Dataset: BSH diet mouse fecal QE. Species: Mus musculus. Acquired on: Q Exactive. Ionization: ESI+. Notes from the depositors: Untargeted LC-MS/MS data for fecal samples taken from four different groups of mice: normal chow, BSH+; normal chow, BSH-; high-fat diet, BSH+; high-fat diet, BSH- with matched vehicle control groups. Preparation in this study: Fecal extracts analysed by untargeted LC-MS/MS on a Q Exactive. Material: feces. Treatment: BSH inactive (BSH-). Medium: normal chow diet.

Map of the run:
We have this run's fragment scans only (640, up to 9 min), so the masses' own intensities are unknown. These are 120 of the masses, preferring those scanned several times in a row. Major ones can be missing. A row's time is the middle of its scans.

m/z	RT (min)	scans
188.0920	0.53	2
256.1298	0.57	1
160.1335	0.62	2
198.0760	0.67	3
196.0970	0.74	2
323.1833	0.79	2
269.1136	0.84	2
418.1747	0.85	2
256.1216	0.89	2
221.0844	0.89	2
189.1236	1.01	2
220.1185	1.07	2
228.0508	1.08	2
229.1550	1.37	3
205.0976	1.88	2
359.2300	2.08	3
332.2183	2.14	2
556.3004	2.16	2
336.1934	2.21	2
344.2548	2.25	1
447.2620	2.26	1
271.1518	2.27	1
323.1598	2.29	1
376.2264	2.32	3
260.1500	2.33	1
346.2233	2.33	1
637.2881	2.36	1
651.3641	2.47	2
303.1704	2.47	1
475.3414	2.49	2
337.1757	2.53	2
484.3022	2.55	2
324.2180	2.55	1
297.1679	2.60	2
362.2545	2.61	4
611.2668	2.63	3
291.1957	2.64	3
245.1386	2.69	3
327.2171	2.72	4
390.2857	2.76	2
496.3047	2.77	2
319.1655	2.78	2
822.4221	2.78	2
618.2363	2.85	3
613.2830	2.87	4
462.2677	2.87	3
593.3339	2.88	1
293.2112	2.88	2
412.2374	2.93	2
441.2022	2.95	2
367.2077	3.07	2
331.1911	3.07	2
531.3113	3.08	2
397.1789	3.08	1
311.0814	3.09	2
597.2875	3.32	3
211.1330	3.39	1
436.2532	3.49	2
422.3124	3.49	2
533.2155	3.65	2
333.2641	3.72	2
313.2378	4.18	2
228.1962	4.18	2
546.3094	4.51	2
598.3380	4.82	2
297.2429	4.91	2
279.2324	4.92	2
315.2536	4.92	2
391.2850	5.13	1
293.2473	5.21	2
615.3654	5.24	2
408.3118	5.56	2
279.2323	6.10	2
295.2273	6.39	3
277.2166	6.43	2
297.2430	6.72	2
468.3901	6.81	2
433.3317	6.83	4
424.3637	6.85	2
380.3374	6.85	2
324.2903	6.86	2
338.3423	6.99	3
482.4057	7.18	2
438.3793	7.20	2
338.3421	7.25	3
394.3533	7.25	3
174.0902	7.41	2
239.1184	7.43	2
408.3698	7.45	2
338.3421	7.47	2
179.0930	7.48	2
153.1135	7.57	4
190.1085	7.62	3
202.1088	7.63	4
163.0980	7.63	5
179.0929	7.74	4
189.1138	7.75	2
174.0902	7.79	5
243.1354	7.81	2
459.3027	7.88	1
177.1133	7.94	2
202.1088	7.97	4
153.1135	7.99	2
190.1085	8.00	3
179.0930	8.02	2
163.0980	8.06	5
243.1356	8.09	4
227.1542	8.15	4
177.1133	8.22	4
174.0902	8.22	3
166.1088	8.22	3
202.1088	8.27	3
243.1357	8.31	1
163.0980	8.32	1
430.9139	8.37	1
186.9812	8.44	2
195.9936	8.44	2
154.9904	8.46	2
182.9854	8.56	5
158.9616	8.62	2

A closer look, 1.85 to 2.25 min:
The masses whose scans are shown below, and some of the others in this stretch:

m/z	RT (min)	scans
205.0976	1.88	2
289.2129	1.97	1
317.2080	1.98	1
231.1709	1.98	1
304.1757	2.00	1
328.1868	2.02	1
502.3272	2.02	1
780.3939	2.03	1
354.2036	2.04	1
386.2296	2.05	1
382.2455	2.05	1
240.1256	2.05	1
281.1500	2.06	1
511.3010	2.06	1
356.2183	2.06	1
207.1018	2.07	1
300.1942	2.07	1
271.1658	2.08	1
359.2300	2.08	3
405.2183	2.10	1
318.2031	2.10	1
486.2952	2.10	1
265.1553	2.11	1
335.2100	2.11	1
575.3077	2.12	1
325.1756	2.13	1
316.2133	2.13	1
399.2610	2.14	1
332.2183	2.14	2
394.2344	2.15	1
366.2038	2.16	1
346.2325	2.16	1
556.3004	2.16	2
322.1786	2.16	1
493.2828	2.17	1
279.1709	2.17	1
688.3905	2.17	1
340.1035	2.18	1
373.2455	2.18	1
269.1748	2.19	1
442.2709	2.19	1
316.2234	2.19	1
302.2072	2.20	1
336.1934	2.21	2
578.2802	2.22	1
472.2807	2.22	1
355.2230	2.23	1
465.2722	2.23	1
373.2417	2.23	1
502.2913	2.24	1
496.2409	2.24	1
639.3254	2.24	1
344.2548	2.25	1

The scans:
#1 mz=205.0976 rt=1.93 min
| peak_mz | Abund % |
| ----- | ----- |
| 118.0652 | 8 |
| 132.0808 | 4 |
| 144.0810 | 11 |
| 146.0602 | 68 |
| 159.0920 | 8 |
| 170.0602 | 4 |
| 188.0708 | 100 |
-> Neutral formula C11H12N2O2 ([M+H]+); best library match Tryptophan, SMILES NC(Cc1c[nH]c2ccccc12)C(=O)O. Ambiguous: O=C(O)CNCc1c[nH]c2ccccc12 fits too.
Fragment ions: m/z 118.0652 C8H8N+ | m/z 132.0808 C9H10N+ | m/z 144.0810 C10H10N+ | m/z 146.0602 C9H8NO+ | m/z 159.0920 C10H11N2+ | m/z 170.0602 C11H8NO+ | m/z 188.0708 C11H10NO2+

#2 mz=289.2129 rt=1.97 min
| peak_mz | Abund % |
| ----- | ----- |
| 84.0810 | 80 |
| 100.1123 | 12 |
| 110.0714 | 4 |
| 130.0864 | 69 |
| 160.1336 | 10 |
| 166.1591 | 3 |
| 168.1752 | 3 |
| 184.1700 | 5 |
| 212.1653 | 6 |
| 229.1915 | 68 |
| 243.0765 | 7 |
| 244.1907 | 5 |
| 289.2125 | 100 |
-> Likely formula C14H28N2O4 ([M+H]+, ion C14H29N2O4+). Likely class: Carboxylic acids and derivatives.
Fragment ions: m/z 84.0810 C5H10N+ | m/z 100.1123 C6H14N+ | m/z 130.0864 C6H12NO2+ | m/z 160.1336 C8H18NO2+ | m/z 184.1700 C11H22NO+ | m/z 212.1653 C12H22NO2+ | m/z 229.1915 C12H25N2O2+ | m/z 244.1907 C13H26NO3+ | m/z 289.2125 precursor

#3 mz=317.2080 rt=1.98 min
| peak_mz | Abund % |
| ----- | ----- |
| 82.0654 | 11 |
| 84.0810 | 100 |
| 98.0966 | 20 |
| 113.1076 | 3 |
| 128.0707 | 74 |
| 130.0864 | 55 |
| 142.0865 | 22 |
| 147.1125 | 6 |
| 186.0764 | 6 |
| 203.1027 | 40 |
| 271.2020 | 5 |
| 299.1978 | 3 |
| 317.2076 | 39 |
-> Likely formula C15H28N2O5 ([M+H]+, ion C15H29N2O5+). Likely class: Carboxylic acids and derivatives.
Fragment ions: m/z 82.0654 C5H8N+ | m/z 84.0810 C5H10N+ | m/z 98.0966 C6H12N+ | m/z 128.0707 C6H10NO2+ | m/z 130.0864 C6H12NO2+ | m/z 142.0865 C7H12NO2+ | m/z 147.1125 C6H15N2O2+ | m/z 186.0764 C8H12NO4+ | m/z 203.1027 C8H15N2O4+ | m/z 271.2020 C14H27N2O3+ | m/z 317.2076 precursor

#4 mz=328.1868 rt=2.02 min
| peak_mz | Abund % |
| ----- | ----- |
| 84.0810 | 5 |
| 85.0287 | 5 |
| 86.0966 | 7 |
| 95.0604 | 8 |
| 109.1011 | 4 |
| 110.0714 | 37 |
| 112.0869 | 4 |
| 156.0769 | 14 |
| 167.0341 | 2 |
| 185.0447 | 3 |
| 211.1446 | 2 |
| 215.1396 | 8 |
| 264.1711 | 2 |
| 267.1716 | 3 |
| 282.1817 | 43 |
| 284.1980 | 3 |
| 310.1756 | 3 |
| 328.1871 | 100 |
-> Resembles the [M+H]+ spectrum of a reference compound (CCCCCCCCC(=O)NC(Cc1c[nH]cn1)C(=O)O, m/z 296.1969); the precursor differs by +O2. Ion C15H26N3O5+, neutral C15H25N3O5. The formula is firmer than the structure.
Fragment ions: m/z 84.0810 C5H10N+ | m/z 86.0966 C5H12N+ | m/z 95.0604 C5H7N2+ | m/z 110.0714 C5H8N3+ | m/z 112.0869 C5H10N3+ | m/z 156.0769 C6H10N3O2+ | m/z 264.1711 C14H22N3O2+ | m/z 267.1716 C14H23N2O3+ | m/z 282.1817 C14H24N3O3+ | m/z 284.1980 C14H26N3O3+ | m/z 328.1871 precursor

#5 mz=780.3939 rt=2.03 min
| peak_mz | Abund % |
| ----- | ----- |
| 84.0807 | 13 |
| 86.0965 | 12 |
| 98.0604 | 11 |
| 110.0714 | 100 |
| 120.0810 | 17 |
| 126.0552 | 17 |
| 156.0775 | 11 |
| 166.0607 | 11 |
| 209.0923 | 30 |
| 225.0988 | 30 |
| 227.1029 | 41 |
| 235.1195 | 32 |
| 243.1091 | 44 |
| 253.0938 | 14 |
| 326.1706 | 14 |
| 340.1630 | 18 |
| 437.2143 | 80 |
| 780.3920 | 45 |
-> Best ion formula, uncertain: C34H54N9O12+.
Fragment ions: m/z 84.0807 C5H10N+ | m/z 86.0965 C5H12N+ | m/z 98.0604 C5H8NO+ | m/z 110.0714 C5H8N3+ | m/z 120.0810 C8H10N+ | m/z 126.0552 C6H8NO2+ | m/z 156.0775 C6H10N3O2+ | m/z 166.0607 C7H8N3O2+ | m/z 209.0923 C10H13N2O3+ | m/z 225.0988 C9H13N4O3+ | m/z 227.1029 C10H15N2O4+ | m/z 235.1195 C11H15N4O2+ | m/z 243.1091 C9H15N4O4+ | m/z 253.0938 C10H13N4O4+ | m/z 326.1706 C15H24N3O5+ | m/z 780.3920 precursor
Chance of each structure for C34H53N9O12 [M+H]+: CC(=O)NC(C(=O)NC(C(=O)NC(C(=O)N1CCCC1C(=O)N1CCCC1C(=O)NC(Cc1cnc[nH]1)C(=O)NC(CO)C(=O)O)C(C)C)C(C)O)C(C)O (in silico): 16% | none of these: 84%

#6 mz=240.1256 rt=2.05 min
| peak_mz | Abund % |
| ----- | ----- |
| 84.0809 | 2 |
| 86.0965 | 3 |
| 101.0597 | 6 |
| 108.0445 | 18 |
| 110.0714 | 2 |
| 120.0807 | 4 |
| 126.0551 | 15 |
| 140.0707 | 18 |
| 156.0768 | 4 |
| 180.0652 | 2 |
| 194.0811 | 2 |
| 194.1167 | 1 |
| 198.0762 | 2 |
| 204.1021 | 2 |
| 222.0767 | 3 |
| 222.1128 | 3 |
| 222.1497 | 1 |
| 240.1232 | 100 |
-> By mass alone: 120.0807 C8H10N+, 110.0714 C5H8N3+, 86.0965 C5H12N+, 84.0809 C5H10N+.

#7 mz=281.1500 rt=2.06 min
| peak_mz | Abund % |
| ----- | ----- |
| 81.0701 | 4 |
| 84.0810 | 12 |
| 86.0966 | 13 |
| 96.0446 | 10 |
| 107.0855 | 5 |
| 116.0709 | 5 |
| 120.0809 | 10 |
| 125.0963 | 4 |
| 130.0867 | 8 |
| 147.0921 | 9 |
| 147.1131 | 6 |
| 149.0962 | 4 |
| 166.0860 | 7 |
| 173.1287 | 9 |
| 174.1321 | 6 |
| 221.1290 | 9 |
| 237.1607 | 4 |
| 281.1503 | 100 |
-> Best ion formula, uncertain: C14H21N2O4+.
Fragment ions: m/z 81.0701 C6H9+ | m/z 84.0810 C5H10N+ | m/z 86.0966 C5H12N+ | m/z 96.0446 C5H6NO+ | m/z 107.0855 C8H11+ | m/z 116.0709 C5H10NO2+ | m/z 120.0809 C8H10N+ | m/z 125.0963 C8H13O+ | m/z 130.0867 C6H12NO2+ | m/z 147.0921 C9H11N2+ | m/z 147.1131 C6H15N2O2+ | m/z 149.0962 C10H13O+ | m/z 166.0860 C9H12NO2+ | m/z 173.1287 C8H17N2O2+ | m/z 221.1290 C12H17N2O2+ | m/z 237.1607 C13H21N2O2+ | m/z 281.1503 precursor

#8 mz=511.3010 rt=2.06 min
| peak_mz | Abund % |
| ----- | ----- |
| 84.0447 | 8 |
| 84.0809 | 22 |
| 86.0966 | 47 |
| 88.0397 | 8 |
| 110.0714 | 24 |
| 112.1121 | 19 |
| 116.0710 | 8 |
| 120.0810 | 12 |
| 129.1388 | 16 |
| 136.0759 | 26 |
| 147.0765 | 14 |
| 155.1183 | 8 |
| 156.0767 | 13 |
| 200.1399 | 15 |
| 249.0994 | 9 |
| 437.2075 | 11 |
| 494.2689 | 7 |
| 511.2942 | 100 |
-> By mass alone: 156.0767 C6H10N3O2+, 155.1183 C8H15N2O+, 147.0765 C5H11N2O3+, 136.0759 C8H10NO+, 129.1388 C7H17N2+, 120.0810 C8H10N+, 116.0710 C5H10NO2+, 112.1121 C7H14N+, 110.0714 C5H8N3+, 88.0397 C3H6NO2+, 86.0966 C5H12N+, 84.0809 C5H10N+, 84.0447 C4H6NO+.

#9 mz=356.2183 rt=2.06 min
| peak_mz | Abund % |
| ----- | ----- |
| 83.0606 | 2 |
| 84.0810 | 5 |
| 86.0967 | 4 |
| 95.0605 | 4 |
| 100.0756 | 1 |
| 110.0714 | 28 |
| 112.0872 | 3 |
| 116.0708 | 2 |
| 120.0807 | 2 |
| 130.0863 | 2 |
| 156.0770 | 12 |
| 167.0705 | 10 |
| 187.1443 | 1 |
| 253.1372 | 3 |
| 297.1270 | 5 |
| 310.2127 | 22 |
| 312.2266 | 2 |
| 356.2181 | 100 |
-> Likely formula C17H29N3O5 ([M+H]+, ion C17H30N3O5+).
Fragment ions: m/z 83.0606 C4H7N2+ | m/z 84.0810 C5H10N+ | m/z 86.0967 C5H12N+ | m/z 95.0605 C5H7N2+ | m/z 100.0756 C5H10NO+ | m/z 110.0714 C5H8N3+ | m/z 112.0872 C5H10N3+ | m/z 116.0708 C5H10NO2+ | m/z 120.0807 C8H10N+ | m/z 130.0863 C6H12NO2+ | m/z 156.0770 C6H10N3O2+ | m/z 167.0705 C9H11O3+ | m/z 187.1443 C9H19N2O2+ | m/z 310.2127 C16H28N3O3+ | m/z 356.2181 precursor

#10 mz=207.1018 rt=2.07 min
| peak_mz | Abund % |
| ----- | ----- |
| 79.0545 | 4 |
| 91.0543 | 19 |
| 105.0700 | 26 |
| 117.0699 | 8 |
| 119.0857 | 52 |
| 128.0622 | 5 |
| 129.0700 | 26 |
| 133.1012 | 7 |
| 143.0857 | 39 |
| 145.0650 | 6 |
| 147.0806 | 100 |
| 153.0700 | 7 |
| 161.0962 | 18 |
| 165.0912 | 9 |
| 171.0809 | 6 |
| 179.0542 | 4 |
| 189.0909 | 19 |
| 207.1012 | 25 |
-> The ion is C12H15O3+.
Fragment ions: m/z 91.0543 C7H7+ | m/z 105.0700 C8H9+ | m/z 117.0699 C9H9+ | m/z 119.0857 C9H11+ | m/z 129.0700 C10H9+ | m/z 133.1012 C10H13+ | m/z 143.0857 C11H11+ | m/z 145.0650 C10H9O+ | m/z 147.0806 C10H11O+ | m/z 153.0700 C12H9+ | m/z 161.0962 C11H13O+ | m/z 165.0912 C10H13O2+ | m/z 171.0809 C12H11O+ | m/z 189.0909 C12H13O2+ | m/z 207.1012 precursor

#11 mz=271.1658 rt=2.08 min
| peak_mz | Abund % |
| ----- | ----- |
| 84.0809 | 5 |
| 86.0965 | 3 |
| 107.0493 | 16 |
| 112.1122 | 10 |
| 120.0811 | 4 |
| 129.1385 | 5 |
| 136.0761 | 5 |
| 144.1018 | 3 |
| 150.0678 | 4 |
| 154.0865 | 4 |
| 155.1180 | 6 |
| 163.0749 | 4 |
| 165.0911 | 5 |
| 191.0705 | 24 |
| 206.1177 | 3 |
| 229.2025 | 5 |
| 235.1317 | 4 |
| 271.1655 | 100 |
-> Best ion formula, uncertain: C13H23N2O4+. Another ion of the same compound would help confirm this.
Fragment ions: m/z 84.0809 C5H10N+ | m/z 86.0965 C5H12N+ | m/z 107.0493 C7H7O+ | m/z 112.1122 C7H14N+ | m/z 120.0811 C8H10N+ | m/z 129.1385 C7H17N2+ | m/z 136.0761 C8H10NO+ | m/z 144.1018 C7H14NO2+ | m/z 150.0678 C9H10O2+• | m/z 154.0865 C8H12NO2+ | m/z 155.1180 C8H15N2O+ | m/z 163.0749 C10H11O2+ | m/z 165.0911 C10H13O2+ | m/z 206.1177 C12H16NO2+ | m/z 271.1655 precursor

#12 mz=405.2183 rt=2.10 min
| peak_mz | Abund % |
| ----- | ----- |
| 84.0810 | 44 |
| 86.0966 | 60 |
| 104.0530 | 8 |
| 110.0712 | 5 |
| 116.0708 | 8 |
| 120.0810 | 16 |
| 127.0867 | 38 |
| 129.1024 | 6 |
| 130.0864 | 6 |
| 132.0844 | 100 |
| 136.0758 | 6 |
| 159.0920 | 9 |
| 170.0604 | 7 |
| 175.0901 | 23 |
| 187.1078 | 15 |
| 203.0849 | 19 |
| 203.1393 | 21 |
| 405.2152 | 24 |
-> By mass alone: 159.0920 C10H11N2+, 136.0758 C8H10NO+, 130.0864 C6H12NO2+, 129.1024 C6H13N2O+, 127.0867 C6H11N2O+, 120.0810 C8H10N+, 116.0708 C5H10NO2+, 110.0712 C5H8N3+, 86.0966 C5H12N+, 84.0810 C5H10N+.

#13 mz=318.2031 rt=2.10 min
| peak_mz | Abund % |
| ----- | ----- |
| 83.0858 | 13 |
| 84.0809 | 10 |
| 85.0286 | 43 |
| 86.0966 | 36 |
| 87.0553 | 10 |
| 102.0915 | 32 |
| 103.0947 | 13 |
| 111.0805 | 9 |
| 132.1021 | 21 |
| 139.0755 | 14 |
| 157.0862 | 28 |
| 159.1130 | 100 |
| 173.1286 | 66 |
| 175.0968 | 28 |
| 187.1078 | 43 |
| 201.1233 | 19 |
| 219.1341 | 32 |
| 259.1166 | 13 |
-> Likely formula C14H27N3O5 ([M+H]+, ion C14H28N3O5+).
Fragment ions: m/z 83.0858 C6H11+ | m/z 84.0809 C5H10N+ | m/z 85.0286 C4H5O2+ | m/z 86.0966 C5H12N+ | m/z 87.0553 C3H7N2O+ | m/z 102.0915 C5H12NO+ | m/z 111.0805 C7H11O+ | m/z 132.1021 C6H14NO2+ | m/z 139.0755 C8H11O2+ | m/z 157.0862 C8H13O3+ | m/z 159.1130 C7H15N2O2+ | m/z 173.1286 C8H17N2O2+ | m/z 175.0968 C8H15O4+ | m/z 187.1078 C8H15N2O3+ | m/z 201.1233 C9H17N2O3+ | m/z 219.1341 C9H19N2O4+
Chance of each structure for C14H27N3O5 [M+H]+: Ser-Val-Ile, CCC(C)C(NC(=O)C(NC(=O)C(N)CO)C(C)C)C(=O)O: 14% | Ser-Val-Leu, CC(C)CC(NC(=O)C(NC(=O)C(N)CO)C(C)C)C(=O)O: 6% | Ser-Leu-Val, CC(C)CC(NC(=O)C(N)CO)C(=O)NC(C(=O)O)C(C)C: 5% | Ser-Ile-Val, CCC(C)C(NC(=O)C(N)CO)C(=O)NC(C(=O)O)C(C)C: 3% | none of these: 72%

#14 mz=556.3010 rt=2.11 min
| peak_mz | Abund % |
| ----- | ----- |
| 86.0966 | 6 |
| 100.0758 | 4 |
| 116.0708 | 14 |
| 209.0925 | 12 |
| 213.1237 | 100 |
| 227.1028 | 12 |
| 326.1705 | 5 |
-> Likely formula C25H41N5O9 ([M+H]+, ion C25H42N5O9+).
Fragment ions: m/z 86.0966 C5H12N+ | m/z 100.0758 C5H10NO+ | m/z 116.0708 C5H10NO2+ | m/z 209.0925 C10H13N2O3+ | m/z 213.1237 C10H17N2O3+ | m/z 227.1028 C10H15N2O4+ | m/z 326.1705 C15H24N3O5+
Chance of each structure for C25H41N5O9 [M+H]+: CC(=O)NC(C(=O)NC(C(=O)NC(C(=O)N1CCCC1C(=O)N1CCCC1C(=O)O)C(C)C)C(C)O)C(C)O (in silico): 21% | none of these: 79%

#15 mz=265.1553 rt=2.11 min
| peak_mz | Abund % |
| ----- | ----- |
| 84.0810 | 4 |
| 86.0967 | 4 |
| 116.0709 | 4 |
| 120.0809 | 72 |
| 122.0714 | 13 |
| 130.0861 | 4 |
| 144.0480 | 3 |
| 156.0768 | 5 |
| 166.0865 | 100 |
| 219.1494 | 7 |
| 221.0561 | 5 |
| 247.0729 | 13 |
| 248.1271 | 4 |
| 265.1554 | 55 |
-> Likely formula C14H20N2O3 ([M+H]+, ion C14H21N2O3+).
Fragment ions: m/z 120.0809 C8H10N+ | m/z 166.0865 C9H12NO2+ | m/z 219.1494 C13H19N2O+ | m/z 265.1554 precursor

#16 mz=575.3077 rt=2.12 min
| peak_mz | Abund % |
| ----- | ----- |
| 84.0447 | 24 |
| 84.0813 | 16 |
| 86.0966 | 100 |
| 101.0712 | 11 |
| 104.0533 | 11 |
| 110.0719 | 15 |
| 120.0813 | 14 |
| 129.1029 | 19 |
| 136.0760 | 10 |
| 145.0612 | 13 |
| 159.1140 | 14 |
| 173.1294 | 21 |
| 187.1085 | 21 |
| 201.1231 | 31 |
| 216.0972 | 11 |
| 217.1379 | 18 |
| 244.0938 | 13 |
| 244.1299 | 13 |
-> By mass alone: 145.0612 C5H9N2O3+, 136.0760 C8H10NO+, 129.1029 C6H13N2O+, 120.0813 C8H10N+, 110.0719 C5H8N3+, 101.0712 C4H9N2O+, 86.0966 C5H12N+, 84.0813 C5H10N+, 84.0447 C4H6NO+.

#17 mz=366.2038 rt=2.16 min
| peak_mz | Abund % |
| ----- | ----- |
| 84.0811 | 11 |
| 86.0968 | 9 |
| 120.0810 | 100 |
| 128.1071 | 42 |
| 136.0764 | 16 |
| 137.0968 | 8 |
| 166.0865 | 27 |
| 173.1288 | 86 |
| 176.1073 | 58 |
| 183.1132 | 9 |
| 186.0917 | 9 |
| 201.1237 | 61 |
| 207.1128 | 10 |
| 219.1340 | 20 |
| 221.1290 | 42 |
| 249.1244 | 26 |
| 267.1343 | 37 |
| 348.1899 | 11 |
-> Likely formula C18H27N3O5 ([M+H]+, ion C18H28N3O5+).
Fragment ions: m/z 84.0811 C5H10N+ | m/z 86.0968 C5H12N+ | m/z 120.0810 C8H10N+ | m/z 128.1071 C7H14NO+ | m/z 136.0764 C8H10NO+ | m/z 137.0968 C9H13O+ | m/z 166.0865 C9H12NO2+ | m/z 173.1288 C8H17N2O2+ | m/z 176.1073 C11H14NO+ | m/z 183.1132 C9H15N2O2+ | m/z 186.0917 C12H12NO+ | m/z 201.1237 C9H17N2O3+ | m/z 207.1128 C11H15N2O2+ | m/z 219.1340 C9H19N2O4+ | m/z 221.1290 C12H17N2O2+ | m/z 249.1244 C13H17N2O3+ | m/z 267.1343 C13H19N2O4+
Chance of each structure for C18H27N3O5 [M+H]+: Val-Thr-Phe, CC(C)C(N)C(=O)NC(C(=O)NC(Cc1ccccc1)C(=O)O)C(C)O: 44% | none of these: 56%

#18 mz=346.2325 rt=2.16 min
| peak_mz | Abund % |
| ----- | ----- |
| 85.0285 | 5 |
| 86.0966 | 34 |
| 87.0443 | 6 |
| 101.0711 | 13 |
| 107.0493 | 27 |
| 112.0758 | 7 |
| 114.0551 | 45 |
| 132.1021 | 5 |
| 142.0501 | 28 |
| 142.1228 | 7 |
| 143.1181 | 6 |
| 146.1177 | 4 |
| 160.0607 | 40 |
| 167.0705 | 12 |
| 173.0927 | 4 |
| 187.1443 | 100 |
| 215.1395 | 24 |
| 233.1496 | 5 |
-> Likely formula C16H31N3O5 ([M+H]+, ion C16H32N3O5+).
Fragment ions: m/z 85.0285 C4H5O2+ | m/z 86.0966 C5H12N+ | m/z 87.0443 C4H7O2+ | m/z 101.0711 C4H9N2O+ | m/z 107.0493 C7H7O+ | m/z 112.0758 C6H10NO+ | m/z 114.0551 C5H8NO2+ | m/z 132.1021 C6H14NO2+ | m/z 142.0501 C6H8NO3+ | m/z 142.1228 C8H16NO+ | m/z 143.1181 C7H15N2O+ | m/z 146.1177 C7H16NO2+ | m/z 160.0607 C6H10NO4+ | m/z 167.0705 C9H11O3+ | m/z 187.1443 C9H19N2O2+ | m/z 215.1395 C10H19N2O3+ | m/z 233.1496 C10H21N2O4+

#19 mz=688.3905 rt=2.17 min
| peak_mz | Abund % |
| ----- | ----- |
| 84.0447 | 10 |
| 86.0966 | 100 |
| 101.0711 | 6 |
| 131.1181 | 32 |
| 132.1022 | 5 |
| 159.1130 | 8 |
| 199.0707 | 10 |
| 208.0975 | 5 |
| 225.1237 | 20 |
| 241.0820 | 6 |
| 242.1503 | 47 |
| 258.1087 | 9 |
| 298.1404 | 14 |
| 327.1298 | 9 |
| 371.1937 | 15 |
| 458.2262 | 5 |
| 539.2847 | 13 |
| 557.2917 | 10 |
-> Likely formula C30H53N7O11 ([M+H]+, ion C30H54N7O11+).
Fragment ions: m/z 84.0447 C4H6NO+ | m/z 86.0966 C5H12N+ | m/z 101.0711 C4H9N2O+ | m/z 131.1181 C6H15N2O+ | m/z 132.1022 C6H14NO2+ | m/z 159.1130 C7H15N2O2+ | m/z 208.0975 C11H14NO3+ | m/z 225.1237 C11H17N2O3+ | m/z 241.0820 C10H13N2O5+ | m/z 242.1503 C11H20N3O3+ | m/z 258.1087 C10H16N3O5+ | m/z 298.1404 C13H20N3O5+ | m/z 371.1937 C16H27N4O6+ | m/z 458.2262 C19H32N5O8+

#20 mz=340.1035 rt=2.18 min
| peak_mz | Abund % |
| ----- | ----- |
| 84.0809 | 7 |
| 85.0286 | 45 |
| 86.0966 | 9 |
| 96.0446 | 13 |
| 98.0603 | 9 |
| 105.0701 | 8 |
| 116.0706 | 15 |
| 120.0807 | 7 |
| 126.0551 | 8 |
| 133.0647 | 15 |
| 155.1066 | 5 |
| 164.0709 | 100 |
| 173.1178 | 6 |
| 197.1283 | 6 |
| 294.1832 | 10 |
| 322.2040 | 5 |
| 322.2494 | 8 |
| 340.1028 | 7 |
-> Precursor loses C6H8O6 to 164.0709. Ranked ion formulas (unconfirmed): C15H18NO8+ 0.75; C16H22NO3S2+ 0.08. If C15H18NO8+: assigned product ions: 164.0709 C9H10NO2+, 155.1066 C9H15O2+, 133.0647 C9H9O+, 105.0701 C8H9+, 85.0286 C4H5O2+.

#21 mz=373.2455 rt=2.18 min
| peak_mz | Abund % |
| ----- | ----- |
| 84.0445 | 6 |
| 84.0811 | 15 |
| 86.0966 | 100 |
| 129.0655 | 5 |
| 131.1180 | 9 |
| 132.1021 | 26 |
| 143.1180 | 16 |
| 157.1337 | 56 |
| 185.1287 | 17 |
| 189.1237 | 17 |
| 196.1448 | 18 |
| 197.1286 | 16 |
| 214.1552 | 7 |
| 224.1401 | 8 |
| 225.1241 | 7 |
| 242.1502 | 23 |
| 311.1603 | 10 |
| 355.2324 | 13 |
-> Likely formula C17H32N4O5 ([M+H]+, ion C17H33N4O5+).
Fragment ions: m/z 84.0445 C4H6NO+ | m/z 84.0811 C5H10N+ | m/z 86.0966 C5H12N+ | m/z 129.0655 C5H9N2O2+ | m/z 131.1180 C6H15N2O+ | m/z 132.1021 C6H14NO2+ | m/z 143.1180 C7H15N2O+ | m/z 157.1337 C8H17N2O+ | m/z 185.1287 C9H17N2O2+ | m/z 189.1237 C8H17N2O3+ | m/z 196.1448 C10H18N3O+ | m/z 197.1286 C10H17N2O2+ | m/z 214.1552 C10H20N3O2+ | m/z 224.1401 C11H18N3O2+ | m/z 225.1241 C11H17N2O3+ | m/z 242.1502 C11H20N3O3+

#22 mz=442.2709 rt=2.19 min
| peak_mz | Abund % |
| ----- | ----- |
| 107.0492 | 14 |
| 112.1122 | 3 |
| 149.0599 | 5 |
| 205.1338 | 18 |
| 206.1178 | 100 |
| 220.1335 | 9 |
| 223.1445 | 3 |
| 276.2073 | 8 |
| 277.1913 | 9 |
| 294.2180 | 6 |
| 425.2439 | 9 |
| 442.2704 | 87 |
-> Likely formula C25H35N3O4 ([M+H]+, ion C25H36N3O4+).
Fragment ions: m/z 107.0492 C7H7O+ | m/z 149.0599 C9H9O2+ | m/z 205.1338 C12H17N2O+ | m/z 206.1178 C12H16NO2+ | m/z 220.1335 C13H18NO2+ | m/z 276.2073 C16H26N3O+ | m/z 277.1913 C16H25N2O2+ | m/z 294.2180 C16H28N3O2+ | m/z 425.2439 C25H33N2O4+ | m/z 442.2704 precursor
Chance of each structure for C25H35N3O4 [M+H]+: NCCCCN(CCCNC(=O)CCc1ccc(O)cc1)C(=O)CCc1ccc(O)cc1 (in silico): 11% | O=C(CCc1ccc(O)cc1)NCCCCNCCCNC(=O)CCc1ccc(O)cc1 (in silico): 5% | none of these: 84%

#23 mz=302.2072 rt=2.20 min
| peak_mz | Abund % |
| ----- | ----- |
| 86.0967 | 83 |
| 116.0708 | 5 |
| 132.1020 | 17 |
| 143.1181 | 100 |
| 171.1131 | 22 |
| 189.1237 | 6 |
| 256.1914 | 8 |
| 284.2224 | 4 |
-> Likely formula C14H27N3O4 ([M+H]+, ion C14H28N3O4+).
Fragment ions: m/z 86.0967 C5H12N+ | m/z 116.0708 C5H10NO2+ | m/z 132.1020 C6H14NO2+ | m/z 143.1181 C7H15N2O+ | m/z 171.1131 C8H15N2O2+ | m/z 189.1237 C8H17N2O3+
Chance of each structure for C14H27N3O4 [M+H]+: Gly-Ile-Ile, CCC(C)C(NC(=O)C(NC(=O)CN)C(C)CC)C(=O)O: 17% | Gly-Leu-Ile, CCC(C)C(NC(=O)C(CC(C)C)NC(=O)CN)C(=O)O: 5% | Gly-Ile-Leu, CCC(C)C(NC(=O)CN)C(=O)NC(CC(C)C)C(=O)O: 4% | none of these: 74%

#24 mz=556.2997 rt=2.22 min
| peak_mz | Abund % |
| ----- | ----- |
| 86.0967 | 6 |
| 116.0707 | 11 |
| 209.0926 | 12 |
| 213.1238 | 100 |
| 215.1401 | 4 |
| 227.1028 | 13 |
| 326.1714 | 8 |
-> Likely formula C25H41N5O9 ([M+H]+, ion C25H42N5O9+).
Fragment ions: m/z 86.0967 C5H12N+ | m/z 116.0707 C5H10NO2+ | m/z 209.0926 C10H13N2O3+ | m/z 213.1238 C10H17N2O3+ | m/z 227.1028 C10H15N2O4+ | m/z 326.1714 C15H24N3O5+

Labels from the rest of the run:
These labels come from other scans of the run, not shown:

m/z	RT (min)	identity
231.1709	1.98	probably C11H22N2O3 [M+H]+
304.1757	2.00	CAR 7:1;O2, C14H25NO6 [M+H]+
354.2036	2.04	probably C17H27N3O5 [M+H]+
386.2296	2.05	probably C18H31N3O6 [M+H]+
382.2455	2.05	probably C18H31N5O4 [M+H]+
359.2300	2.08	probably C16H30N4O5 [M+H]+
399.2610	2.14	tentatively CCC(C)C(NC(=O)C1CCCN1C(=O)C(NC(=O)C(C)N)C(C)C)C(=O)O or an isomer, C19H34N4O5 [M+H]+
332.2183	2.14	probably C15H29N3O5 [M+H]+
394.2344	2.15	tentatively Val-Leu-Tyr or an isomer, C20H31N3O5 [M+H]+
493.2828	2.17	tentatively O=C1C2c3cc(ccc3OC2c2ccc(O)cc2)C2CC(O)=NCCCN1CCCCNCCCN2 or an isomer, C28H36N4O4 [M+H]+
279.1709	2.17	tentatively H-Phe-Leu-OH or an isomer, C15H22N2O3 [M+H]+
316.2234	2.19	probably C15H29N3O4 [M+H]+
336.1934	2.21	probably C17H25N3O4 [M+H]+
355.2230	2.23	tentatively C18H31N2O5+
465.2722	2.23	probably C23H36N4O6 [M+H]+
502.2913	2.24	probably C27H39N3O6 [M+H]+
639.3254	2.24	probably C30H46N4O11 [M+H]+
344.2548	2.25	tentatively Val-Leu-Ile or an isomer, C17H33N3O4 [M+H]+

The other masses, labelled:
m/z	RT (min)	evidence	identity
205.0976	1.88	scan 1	putatively Tryptophan or an isomer, C11H12N2O2 [M+H]+
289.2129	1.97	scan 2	probably C14H28N2O4 [M+H]+
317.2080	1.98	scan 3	probably C15H28N2O5 [M+H]+
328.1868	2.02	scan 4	probably C15H25N3O5 [M+H]+
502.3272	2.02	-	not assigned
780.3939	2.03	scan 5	tentatively C34H54N9O12+
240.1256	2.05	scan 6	not assigned
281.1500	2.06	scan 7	tentatively C14H21N2O4+
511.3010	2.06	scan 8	not assigned
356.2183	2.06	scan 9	probably C17H29N3O5 [M+H]+
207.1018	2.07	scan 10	C12H15O3+
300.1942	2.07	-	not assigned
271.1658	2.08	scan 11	tentatively C13H23N2O4+
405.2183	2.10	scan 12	not assigned
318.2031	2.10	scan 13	probably C14H27N3O5 [M+H]+
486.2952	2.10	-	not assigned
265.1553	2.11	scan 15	probably C14H20N2O3 [M+H]+
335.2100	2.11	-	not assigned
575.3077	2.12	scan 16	not assigned
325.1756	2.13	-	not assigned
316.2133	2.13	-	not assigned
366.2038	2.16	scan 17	probably C18H27N3O5 [M+H]+
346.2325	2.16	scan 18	probably C16H31N3O5 [M+H]+
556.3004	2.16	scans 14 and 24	probably C25H41N5O9 [M+H]+
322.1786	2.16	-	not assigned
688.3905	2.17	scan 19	probably C30H53N7O11 [M+H]+
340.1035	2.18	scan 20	not assigned
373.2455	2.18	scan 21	probably C17H32N4O5 [M+H]+
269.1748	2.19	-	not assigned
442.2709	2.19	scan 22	probably C25H35N3O4 [M+H]+
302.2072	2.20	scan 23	probably C14H27N3O4 [M+H]+
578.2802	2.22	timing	probably [M+Na]+ of the molecule that gives 556.3004 (C25H41N5O9)
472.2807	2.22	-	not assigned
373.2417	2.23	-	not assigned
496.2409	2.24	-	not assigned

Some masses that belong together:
- At 2.16 min, 2 masses probably come from one molecule, C25H41N5O9: 556.3004 [M+H]+ and 578.2802 [M+Na]+.